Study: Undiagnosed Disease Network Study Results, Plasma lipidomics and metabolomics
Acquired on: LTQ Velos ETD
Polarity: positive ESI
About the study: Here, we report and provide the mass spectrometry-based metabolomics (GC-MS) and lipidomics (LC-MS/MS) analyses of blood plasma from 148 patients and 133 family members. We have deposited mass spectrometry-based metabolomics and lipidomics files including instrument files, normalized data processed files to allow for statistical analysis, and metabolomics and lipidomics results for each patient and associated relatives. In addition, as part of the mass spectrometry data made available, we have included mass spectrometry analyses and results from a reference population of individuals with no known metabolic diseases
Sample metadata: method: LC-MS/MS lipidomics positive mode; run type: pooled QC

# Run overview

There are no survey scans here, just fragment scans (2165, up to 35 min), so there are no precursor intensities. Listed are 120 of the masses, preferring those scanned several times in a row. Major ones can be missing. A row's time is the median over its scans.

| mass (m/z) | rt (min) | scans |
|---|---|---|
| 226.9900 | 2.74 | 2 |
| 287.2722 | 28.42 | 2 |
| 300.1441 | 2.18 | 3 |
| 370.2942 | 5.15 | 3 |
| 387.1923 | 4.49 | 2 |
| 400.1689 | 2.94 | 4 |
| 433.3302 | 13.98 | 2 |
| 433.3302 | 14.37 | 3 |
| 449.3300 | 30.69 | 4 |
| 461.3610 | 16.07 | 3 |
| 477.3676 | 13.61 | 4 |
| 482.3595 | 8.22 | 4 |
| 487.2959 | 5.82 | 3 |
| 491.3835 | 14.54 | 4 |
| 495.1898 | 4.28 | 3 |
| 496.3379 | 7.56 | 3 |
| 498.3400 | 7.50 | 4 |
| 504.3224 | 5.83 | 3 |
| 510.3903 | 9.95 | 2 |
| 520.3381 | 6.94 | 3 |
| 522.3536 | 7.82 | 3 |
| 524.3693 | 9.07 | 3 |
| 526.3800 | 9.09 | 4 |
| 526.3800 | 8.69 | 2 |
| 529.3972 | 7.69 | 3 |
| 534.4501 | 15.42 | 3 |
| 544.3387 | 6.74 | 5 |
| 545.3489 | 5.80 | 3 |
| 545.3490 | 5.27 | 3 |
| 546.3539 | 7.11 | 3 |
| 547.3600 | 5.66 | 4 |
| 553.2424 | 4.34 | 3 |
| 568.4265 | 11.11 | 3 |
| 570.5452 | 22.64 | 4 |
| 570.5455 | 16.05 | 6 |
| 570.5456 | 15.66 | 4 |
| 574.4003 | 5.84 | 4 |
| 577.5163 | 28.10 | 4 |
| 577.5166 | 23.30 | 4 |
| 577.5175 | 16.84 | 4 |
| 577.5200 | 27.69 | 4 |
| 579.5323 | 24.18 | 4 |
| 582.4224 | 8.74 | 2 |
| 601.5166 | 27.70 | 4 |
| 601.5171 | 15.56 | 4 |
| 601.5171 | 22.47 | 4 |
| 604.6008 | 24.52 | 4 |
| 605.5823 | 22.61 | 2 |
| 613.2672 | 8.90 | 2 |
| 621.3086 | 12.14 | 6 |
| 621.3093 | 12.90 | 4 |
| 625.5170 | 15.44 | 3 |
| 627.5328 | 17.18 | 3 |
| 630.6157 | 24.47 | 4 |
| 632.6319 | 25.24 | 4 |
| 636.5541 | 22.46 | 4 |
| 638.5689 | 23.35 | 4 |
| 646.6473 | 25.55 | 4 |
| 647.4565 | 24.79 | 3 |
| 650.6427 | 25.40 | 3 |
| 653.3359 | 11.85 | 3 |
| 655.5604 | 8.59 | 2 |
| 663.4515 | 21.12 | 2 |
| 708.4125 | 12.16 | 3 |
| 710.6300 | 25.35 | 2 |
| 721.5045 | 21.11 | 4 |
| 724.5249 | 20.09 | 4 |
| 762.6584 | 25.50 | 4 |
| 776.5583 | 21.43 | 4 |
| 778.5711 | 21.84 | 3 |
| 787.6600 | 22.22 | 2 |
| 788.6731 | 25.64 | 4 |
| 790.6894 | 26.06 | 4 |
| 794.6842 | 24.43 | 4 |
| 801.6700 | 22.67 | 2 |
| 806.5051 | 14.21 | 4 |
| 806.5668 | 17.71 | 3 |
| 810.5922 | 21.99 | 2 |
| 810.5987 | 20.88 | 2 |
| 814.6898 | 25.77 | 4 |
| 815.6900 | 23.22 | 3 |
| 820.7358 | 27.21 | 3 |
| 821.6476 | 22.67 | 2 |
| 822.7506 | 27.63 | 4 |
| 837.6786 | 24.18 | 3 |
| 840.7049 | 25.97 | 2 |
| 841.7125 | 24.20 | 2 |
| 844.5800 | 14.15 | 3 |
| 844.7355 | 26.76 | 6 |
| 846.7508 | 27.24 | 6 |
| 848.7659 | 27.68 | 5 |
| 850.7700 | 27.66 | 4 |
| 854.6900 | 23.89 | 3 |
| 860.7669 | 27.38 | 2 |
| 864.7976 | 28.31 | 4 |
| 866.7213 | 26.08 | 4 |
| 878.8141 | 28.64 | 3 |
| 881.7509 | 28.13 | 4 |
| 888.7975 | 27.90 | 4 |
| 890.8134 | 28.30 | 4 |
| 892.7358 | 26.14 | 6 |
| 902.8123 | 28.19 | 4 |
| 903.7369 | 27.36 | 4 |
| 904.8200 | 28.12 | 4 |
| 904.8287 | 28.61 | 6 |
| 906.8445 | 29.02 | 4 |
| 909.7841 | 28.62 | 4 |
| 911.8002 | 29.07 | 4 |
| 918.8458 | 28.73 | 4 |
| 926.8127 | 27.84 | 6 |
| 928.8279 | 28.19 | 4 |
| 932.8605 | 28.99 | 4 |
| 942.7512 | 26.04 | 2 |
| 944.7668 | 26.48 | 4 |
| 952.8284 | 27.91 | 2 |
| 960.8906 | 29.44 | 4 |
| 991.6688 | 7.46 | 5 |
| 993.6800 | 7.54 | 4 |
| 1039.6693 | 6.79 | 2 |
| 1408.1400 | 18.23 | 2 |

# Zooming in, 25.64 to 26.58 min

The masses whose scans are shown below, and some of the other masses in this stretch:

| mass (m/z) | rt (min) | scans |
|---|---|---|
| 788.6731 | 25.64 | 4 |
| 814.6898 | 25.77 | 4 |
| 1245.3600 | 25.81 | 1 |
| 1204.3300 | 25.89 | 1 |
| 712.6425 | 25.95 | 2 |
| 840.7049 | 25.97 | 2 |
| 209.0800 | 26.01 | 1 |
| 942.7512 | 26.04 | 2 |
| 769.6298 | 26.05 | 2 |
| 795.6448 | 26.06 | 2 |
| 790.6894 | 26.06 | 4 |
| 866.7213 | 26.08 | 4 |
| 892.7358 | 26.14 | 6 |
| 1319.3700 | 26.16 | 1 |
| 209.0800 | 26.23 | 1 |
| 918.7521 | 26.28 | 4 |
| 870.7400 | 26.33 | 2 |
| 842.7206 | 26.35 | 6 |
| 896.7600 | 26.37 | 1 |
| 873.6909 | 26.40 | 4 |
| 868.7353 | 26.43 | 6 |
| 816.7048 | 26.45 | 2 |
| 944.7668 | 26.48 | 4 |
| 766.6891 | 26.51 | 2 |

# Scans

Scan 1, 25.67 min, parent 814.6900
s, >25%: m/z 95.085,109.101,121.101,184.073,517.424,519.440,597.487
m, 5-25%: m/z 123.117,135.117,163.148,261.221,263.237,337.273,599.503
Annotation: triacylglycerol; TG 48:5; C51H88O6; [M+NH4]+. Sum composition; the individual chains are not resolved.

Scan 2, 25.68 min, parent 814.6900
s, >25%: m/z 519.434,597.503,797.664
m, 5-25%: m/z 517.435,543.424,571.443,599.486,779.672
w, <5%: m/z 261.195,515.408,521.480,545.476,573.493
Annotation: Composition C51H92NO6+; not identified further. Confidence 0.92.

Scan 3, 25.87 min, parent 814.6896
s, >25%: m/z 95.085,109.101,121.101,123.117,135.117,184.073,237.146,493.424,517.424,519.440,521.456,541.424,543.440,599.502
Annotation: Lipid: TG 48:5 (C51H88O6, [M+NH4]+).

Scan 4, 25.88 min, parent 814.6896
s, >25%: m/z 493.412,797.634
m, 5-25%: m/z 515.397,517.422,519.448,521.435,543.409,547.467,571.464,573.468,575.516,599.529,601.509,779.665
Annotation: Tentative composition C51H92NO6+.

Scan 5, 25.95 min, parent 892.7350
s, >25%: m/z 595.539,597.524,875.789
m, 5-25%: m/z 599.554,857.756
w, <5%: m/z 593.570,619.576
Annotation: Tentative composition C57H98NO6+. Some main peaks are unassigned, so the spectrum may be mixed.

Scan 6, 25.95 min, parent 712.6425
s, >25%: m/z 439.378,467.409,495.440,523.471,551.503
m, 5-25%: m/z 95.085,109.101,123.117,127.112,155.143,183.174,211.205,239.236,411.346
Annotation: Level 3: TG 40:0 | C43H82O6 | [M+NH4]+.

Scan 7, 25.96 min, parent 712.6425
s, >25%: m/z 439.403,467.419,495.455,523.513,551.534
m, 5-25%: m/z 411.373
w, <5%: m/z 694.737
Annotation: Tentative composition C43H86NO6+.

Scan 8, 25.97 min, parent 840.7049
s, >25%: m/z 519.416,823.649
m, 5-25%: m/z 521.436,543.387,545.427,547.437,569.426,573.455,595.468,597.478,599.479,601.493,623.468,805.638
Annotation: Tentative composition C53H94NO6+. Some main peaks are unassigned, so the spectrum may be mixed.

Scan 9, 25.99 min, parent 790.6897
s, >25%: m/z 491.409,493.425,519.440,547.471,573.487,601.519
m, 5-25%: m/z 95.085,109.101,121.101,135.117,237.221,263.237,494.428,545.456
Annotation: Lipid: TG 46:3 (C49H88O6, [M+NH4]+).

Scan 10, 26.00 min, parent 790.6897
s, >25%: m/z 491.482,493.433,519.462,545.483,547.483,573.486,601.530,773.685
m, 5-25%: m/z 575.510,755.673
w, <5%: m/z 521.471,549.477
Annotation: Tentative composition C49H92NO6+. Confidence 0.85.

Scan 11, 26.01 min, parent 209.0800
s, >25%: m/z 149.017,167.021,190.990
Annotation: Tentative composition C11H13O4+. Some main peaks are unassigned, so the spectrum may be mixed.

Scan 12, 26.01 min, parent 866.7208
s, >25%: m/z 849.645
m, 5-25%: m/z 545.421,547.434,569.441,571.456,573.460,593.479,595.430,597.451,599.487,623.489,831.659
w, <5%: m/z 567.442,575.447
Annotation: Composition C55H96NO6+; not identified further. A better scan would help confirm this. Some main peaks are unassigned, so the spectrum may be mixed.

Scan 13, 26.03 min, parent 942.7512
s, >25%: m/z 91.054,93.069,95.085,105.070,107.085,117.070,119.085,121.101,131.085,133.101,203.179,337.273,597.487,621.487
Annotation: [M+NH4]+ of TG 58:11, C61H96O6 (rule-based lipid annotation).

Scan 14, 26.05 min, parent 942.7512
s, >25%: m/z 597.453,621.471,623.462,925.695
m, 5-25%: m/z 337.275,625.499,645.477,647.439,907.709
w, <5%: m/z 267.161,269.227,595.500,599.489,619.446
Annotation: Tentative composition C61H100NO6+. Confidence 0.79.

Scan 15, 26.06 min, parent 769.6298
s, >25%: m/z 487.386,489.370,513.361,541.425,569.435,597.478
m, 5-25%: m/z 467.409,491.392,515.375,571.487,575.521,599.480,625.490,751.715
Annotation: Composition C47H86NaO6+; not identified further. A better scan would help confirm this.

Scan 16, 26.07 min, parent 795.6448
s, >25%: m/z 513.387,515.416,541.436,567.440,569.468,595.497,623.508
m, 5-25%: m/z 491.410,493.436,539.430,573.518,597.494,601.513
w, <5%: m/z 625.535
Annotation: Elutes with scan 9, and together they fit one molecule, C49H88O6, as [M+NH4]+ there and [M+Na]+ here. That would make the ion C49H88NaO6+.

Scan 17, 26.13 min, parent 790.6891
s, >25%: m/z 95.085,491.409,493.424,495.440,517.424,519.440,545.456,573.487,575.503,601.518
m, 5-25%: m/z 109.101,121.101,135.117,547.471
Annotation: Level 3: TG 46:3 | C49H88O6 | [M+NH4]+.

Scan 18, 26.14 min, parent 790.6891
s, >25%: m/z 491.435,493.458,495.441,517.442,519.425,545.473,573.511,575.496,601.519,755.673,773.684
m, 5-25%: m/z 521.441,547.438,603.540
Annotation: Tentative composition C49H92NO6+. Confidence 0.80.

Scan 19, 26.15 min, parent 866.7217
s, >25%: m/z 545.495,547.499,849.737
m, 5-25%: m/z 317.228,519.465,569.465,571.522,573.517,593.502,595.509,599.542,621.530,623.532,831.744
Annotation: Tentative composition C55H96NO6+.

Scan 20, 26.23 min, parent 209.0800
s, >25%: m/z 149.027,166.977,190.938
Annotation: Tentative composition C11H13O4+. Some main peaks are unassigned, so the spectrum may be mixed.

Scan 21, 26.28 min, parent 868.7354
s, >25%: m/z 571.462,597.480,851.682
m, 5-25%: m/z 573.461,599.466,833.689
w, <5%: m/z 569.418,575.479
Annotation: Tentative composition C55H98NO6+. Some main peaks are unassigned, so the spectrum may be mixed.

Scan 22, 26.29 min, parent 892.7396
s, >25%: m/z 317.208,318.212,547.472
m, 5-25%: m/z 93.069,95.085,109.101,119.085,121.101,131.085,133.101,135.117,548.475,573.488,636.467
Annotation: Composition C57H98NO6+; not identified further. Confidence 0.93. Class: Glycerolipids.

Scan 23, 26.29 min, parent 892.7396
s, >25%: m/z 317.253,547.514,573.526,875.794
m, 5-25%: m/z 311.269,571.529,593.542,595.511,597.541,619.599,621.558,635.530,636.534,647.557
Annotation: Tentative composition C57H98NO6+. A better scan would help confirm this.

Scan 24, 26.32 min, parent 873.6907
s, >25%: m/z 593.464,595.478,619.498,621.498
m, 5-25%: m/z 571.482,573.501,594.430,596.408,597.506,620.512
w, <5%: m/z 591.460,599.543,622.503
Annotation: Tentative composition C55H94NaO6+. A better scan would help confirm this.

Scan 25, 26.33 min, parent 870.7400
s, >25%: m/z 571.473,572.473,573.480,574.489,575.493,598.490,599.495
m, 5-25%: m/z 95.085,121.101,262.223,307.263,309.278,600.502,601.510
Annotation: Tentative composition C55H98NO6+. The selected precursor is its M+2 isotope peak.

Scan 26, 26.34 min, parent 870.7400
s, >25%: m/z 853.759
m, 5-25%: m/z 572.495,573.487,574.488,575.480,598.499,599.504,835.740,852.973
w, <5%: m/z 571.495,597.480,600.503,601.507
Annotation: Tentative composition C55H98NO6+. The selected precursor is its M+2 isotope peak.

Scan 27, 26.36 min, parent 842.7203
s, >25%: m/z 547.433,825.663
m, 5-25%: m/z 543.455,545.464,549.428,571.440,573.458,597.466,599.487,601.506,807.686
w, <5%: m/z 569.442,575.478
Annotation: Composition C53H96NO6+; not identified further. Some main peaks are unassigned, so the spectrum may be mixed.

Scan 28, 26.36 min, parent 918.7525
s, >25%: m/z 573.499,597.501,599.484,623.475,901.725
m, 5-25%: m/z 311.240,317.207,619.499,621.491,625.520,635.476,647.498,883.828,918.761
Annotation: Likely formula C59H96O6 ([M+NH4]+, ion C59H100NO6+). Confidence 0.96. Class: Glycerolipids.

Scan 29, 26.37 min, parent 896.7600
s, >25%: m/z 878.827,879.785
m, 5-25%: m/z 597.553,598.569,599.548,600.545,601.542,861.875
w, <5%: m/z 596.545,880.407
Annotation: Tentative composition C57H100NO6+. The selected precursor is its M+2 isotope peak.

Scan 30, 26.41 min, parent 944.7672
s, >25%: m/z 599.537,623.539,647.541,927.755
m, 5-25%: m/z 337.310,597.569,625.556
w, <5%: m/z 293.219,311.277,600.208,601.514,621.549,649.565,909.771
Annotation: Tentative composition C61H102NO6+.

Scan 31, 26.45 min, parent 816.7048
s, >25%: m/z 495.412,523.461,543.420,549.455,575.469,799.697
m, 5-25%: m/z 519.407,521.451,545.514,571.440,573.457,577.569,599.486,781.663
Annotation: Tentative composition C51H94NO6+.

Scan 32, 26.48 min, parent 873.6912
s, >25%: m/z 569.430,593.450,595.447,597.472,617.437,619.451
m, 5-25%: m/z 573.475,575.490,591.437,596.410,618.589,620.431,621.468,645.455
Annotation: Tentative composition C55H94NaO6+. A better scan would help confirm this.

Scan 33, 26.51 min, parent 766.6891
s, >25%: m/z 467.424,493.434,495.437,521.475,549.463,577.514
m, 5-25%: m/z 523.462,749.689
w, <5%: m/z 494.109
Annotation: Tentative composition C47H92NO6+.

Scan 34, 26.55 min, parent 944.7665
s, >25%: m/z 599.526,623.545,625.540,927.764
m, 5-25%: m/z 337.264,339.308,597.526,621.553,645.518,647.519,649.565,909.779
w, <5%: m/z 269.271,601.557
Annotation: Tentative composition C61H102NO6+. Confidence 0.70.

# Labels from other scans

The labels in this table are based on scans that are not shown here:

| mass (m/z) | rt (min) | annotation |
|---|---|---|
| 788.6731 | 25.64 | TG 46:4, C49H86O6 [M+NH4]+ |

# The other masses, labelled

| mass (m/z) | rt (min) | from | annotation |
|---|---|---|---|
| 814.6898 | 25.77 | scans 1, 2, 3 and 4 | TG 48:5, C51H88O6 [M+NH4]+ |
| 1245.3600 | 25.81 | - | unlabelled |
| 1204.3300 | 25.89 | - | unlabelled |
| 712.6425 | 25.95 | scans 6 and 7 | TG 40:0, C43H82O6 [M+NH4]+ |
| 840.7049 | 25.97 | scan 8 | tentatively C53H94NO6+ (the spectrum may be mixed) |
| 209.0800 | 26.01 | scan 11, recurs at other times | tentatively C11H13O4+ (the spectrum may be mixed) (perhaps background, or a peak's tail) |
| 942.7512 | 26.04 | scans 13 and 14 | TG 58:11, C61H96O6 [M+NH4]+ |
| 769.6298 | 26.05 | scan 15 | probably C47H86NaO6+ |
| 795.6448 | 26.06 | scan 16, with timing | probably [M+Na]+ of the molecule that gives 790.6894 (TG 46:3) |
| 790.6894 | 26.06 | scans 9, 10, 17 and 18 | TG 46:3, C49H88O6 [M+NH4]+ |
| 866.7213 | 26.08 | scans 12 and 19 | probably C55H96NO6+ (the spectrum may be mixed) |
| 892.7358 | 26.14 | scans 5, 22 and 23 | tentatively C57H98NO6+ (the spectrum may be mixed) |
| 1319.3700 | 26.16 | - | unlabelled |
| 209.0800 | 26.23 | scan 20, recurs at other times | tentatively C11H13O4+ (the spectrum may be mixed) (perhaps background, or a peak's tail) |
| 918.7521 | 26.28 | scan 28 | probably C59H96O6 [M+NH4]+ |
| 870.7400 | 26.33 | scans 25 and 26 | perhaps an isotope peak of C55H98NO6+ |
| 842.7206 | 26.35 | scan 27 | probably C53H96NO6+ (the spectrum may be mixed) |
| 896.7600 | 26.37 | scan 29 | perhaps an isotope peak of C57H100NO6+ |
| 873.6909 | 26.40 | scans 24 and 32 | tentatively C55H94NaO6+ |
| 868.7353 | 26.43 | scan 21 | tentatively C55H98NO6+ (the spectrum may be mixed) |
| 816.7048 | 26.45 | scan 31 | tentatively C51H94NO6+ |
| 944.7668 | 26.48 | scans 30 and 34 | tentatively C61H102NO6+ |
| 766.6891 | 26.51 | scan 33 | tentatively C47H92NO6+ |

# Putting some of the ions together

- At 26.06 min, 2 masses probably come from one molecule, TG 46:3 (C49H88O6): 790.6894 [M+NH4]+ and 795.6448 [M+Na]+.